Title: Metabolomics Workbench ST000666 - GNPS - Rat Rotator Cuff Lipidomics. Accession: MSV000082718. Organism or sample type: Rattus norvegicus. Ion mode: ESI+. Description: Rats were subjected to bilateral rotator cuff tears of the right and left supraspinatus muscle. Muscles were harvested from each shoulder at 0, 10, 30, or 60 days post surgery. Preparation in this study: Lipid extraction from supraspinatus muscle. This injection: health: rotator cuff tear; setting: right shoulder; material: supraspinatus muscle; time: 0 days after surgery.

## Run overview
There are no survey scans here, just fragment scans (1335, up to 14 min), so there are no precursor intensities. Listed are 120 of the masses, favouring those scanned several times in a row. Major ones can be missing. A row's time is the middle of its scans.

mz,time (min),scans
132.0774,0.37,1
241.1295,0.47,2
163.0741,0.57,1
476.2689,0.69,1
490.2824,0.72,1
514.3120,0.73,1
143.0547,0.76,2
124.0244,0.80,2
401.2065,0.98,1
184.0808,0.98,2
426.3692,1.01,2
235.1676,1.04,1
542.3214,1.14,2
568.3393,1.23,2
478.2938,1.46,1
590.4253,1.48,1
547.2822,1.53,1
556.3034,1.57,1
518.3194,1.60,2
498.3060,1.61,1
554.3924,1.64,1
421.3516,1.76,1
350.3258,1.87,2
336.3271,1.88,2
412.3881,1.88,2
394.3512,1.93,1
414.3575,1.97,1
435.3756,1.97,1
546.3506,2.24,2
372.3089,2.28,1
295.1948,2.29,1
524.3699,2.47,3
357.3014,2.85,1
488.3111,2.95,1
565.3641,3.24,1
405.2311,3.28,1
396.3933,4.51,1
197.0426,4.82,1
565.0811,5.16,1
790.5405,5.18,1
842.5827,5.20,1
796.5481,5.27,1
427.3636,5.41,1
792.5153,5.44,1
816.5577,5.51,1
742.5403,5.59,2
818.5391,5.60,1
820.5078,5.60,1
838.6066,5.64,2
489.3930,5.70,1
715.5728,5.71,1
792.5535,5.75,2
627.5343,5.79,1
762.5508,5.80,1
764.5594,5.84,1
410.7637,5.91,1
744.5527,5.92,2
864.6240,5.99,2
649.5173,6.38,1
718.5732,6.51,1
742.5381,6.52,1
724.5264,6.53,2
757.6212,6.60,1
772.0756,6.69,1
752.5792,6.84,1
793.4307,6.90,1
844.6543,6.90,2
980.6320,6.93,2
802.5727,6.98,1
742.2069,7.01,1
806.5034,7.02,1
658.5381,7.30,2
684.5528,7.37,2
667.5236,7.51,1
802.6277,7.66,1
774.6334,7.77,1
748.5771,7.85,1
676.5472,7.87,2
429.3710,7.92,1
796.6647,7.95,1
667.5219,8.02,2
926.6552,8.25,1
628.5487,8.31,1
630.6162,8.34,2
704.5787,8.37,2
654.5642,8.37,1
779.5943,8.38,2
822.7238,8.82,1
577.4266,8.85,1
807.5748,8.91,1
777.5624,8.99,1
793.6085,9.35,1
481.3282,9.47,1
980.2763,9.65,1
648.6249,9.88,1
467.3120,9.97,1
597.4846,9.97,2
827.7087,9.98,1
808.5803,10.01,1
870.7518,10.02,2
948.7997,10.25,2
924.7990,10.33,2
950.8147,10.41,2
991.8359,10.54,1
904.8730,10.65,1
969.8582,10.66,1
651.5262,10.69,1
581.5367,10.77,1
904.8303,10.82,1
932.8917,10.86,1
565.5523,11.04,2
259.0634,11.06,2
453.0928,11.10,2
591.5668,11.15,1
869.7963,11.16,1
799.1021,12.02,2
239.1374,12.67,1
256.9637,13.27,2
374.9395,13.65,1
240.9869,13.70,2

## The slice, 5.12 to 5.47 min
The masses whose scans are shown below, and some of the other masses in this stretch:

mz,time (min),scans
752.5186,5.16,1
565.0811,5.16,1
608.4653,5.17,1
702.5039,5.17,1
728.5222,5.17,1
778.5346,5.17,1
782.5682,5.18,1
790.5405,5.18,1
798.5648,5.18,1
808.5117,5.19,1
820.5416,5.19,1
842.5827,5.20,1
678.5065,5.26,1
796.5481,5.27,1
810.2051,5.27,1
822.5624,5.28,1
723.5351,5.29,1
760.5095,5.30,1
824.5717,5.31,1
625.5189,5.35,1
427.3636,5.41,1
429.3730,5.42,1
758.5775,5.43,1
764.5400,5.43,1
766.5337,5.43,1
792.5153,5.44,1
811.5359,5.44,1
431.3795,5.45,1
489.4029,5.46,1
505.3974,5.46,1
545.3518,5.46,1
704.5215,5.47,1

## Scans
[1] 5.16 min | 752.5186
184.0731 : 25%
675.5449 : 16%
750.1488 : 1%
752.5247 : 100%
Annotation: Probably PC 34:5, C42H74NO8P, as [M+H]+. (p = 0.78)

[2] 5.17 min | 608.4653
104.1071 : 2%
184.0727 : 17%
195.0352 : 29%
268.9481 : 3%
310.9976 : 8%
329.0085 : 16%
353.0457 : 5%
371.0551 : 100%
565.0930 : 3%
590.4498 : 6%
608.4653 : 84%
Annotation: Best ion formula, uncertain: C32H67NO7P+.

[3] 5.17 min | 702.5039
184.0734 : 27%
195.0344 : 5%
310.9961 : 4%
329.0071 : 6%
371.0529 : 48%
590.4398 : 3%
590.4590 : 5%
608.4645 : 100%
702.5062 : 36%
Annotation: Fragments: 608.4645 C32H67NO7P+, 184.0734 C5H15NO4P+. Best ion formula, uncertain: C38H73NO8P+. (p = 0.64)

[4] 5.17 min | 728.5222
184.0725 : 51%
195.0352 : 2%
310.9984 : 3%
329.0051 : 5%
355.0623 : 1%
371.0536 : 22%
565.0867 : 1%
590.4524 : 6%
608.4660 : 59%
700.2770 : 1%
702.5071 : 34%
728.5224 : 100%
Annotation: Assigned ions: 702.5071 C38H73NO8P+, 590.4524 C32H65NO6P+, 184.0725 C5H15NO4P+. Lipid: PC 32:3 (C40H74NO8P, [M+H]+).

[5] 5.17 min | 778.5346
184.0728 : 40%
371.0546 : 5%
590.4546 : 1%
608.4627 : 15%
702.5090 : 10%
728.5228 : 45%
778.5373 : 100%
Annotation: Fragment formulas: 728.5228 C40H75NO8P+, 184.0728 C5H15NO4P+. [M+H]+ of PC 36:6, C44H76NO8P (rule-based lipid annotation).

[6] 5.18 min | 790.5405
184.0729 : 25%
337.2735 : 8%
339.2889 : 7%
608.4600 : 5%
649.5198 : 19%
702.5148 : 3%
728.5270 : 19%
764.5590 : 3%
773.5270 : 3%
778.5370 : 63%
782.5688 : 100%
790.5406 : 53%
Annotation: Best ion formula, uncertain: C45H77NO8P+. This scan alone may not settle the call.

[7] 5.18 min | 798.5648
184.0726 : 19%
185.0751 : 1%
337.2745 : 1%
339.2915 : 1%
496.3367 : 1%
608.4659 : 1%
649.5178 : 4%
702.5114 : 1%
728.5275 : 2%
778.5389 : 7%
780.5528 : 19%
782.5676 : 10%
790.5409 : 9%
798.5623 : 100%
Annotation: C44H81NO9P+; most likely C44H80NO9P as [M+H]+. No structure assigned. (p = 0.80)

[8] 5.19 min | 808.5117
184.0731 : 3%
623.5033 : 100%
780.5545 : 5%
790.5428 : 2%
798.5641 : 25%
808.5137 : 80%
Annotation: PS 38:6, C44H74NO10P, [M+H]+; phosphatidylserine by its class-specific fragments. Only the total of carbons and double bonds is known.

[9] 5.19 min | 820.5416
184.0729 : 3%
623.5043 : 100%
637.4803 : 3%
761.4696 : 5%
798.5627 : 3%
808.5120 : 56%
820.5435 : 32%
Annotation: Comes out with scan 7, and the two masses fit one molecule, C44H80NO9P, as [M+H]+ there and [M+Na]+ here. From this scan alone: Best ion formula, uncertain: C46H79NO9P+. This scan alone may not settle the call. (p = 0.60)

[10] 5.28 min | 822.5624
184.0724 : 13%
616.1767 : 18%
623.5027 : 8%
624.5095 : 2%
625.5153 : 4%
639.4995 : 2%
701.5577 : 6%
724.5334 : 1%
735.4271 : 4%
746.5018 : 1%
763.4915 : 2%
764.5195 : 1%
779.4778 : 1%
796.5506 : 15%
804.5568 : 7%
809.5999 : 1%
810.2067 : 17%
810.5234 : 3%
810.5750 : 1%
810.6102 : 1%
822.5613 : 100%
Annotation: Neutral losses: H2O to 804.5568. Fragments: 804.5568 C46H79NO8P+, 796.5506 C44H79NO9P+. Best ion formula, uncertain: C46H81NO9P+. (p = 0.74)

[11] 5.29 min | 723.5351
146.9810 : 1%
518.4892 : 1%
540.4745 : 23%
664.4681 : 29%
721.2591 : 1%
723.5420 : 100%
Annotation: Fragments: 664.4681 C36H68NNaO6P+, 540.4745 C34H63NNaO2+. Tentatively the lipid SM 34:2;O2 (C39H77N2O6P, [M+Na]+). (p = 0.55)

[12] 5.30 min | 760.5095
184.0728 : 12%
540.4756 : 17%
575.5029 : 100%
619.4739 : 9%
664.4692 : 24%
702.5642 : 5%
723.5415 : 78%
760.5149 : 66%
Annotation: Fragments: 664.4692 C38H67NO6P+, 575.5029 C37H67O4+. PS 34:2, C40H74NO10P, [M+H]+; phosphatidylserine by its class-specific fragments. Sum composition; the individual chains are not resolved.

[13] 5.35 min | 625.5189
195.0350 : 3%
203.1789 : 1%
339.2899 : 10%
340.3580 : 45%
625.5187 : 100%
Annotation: Best ion formula, uncertain: C41H69O4+. This scan alone may not settle the call.

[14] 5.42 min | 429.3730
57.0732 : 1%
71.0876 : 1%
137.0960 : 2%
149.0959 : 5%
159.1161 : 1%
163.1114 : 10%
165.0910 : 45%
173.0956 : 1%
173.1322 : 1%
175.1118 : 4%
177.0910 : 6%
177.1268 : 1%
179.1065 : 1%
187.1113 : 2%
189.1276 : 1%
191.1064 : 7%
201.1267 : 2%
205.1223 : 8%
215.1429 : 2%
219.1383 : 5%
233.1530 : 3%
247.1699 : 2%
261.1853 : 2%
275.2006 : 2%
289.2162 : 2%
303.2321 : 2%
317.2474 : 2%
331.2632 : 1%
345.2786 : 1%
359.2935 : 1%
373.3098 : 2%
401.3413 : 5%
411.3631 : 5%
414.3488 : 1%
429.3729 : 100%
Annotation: Fragment formulas: 205.1223 C13H17O2+, 191.1064 C12H15O2+, 177.0910 C11H13O2+, 165.0910 C10H13O2+, 163.1114 C11H15O+, 149.0959 C10H13O+. Composition C29H49O2+; not identified further. (p = 0.99)

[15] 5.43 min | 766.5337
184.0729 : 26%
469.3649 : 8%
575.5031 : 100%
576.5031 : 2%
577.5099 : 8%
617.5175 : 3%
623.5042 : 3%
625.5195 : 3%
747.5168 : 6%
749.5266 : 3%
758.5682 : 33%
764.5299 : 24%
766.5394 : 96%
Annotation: C41H78NNaO8P+; most likely C41H78NO8P as [M+Na]+. No structure assigned. (p = 0.80). Class: Glycerophospholipids.
Ranked candidates for C41H78NO8P [M+Na]+:
  CCCCCCC=CCCCCCCCC(=O)OCC(COP(=O)(O)OCCN(C)C)OC(=O)CCCCCCCC=CCCCCCCCC (0.08)
  CCCCC=CCCCCCCCC(=O)OC(COC(=O)CCCCCCCCCC=CCCCCCCCC)COP(=O)(O)OCCN(C)C (0.06)
  CCCCCC=CCC=CCCCCCCCC(=O)OC(COC(=O)CCCCCCCCCCCCCCC)COP(=O)(O)OCCN(C)C (0.05)
  CCCCC=CCCCCCCCC(=O)OCC(COP(=O)(O)OCCN(C)C)OC(=O)CCCCCCCCCC=CCCCCCCCC (0.05)
  none of these (0.76)

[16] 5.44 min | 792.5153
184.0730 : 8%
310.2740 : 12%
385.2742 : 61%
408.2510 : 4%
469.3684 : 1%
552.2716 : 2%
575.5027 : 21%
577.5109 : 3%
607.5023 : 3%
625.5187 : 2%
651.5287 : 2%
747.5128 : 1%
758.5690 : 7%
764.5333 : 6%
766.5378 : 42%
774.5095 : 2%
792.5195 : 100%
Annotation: Fragments: 575.5027 C37H67O4+, 385.2742 C25H37O3+, 310.2740 C19H36NO2+. Tentatively the lipid PS O-38:7 (C44H74NO9P, [M+H]+). (p = 0.67)

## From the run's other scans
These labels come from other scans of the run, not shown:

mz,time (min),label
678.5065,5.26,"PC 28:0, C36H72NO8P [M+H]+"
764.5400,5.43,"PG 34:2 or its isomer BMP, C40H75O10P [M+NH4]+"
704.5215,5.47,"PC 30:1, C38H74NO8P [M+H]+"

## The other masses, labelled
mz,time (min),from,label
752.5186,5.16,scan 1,"likely PC 34:5, C42H74NO8P [M+H]+"
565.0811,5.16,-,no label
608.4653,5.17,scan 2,tentatively C32H67NO7P+
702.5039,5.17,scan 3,tentatively C38H73NO8P+
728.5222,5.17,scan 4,"PC 32:3, C40H74NO8P [M+H]+"
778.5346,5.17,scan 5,"PC 36:6, C44H76NO8P [M+H]+"
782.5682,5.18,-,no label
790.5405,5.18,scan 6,tentatively C45H77NO8P+
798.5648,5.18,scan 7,probably C44H80NO9P [M+H]+
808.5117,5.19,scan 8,"PS 38:6, C44H74NO10P [M+H]+"
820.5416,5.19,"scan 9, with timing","tentatively C46H79NO9P+, though it may just be [M+Na]+ of the molecule that gives 798.5648 (C44H80NO9P)"
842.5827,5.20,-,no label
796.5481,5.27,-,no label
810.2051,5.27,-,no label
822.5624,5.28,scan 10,tentatively C46H81NO9P+
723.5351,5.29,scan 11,"tentatively SM 34:2;O2, C39H77N2O6P [M+Na]+"
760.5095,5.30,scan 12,"PS 34:2, C40H74NO10P [M+H]+"
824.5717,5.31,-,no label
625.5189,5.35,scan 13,tentatively C41H69O4+
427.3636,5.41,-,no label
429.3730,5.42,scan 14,C29H49O2+
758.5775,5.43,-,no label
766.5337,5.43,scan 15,probably C41H78NO8P [M+Na]+
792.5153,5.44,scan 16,"tentatively PS O-38:7, C44H74NO9P [M+H]+"
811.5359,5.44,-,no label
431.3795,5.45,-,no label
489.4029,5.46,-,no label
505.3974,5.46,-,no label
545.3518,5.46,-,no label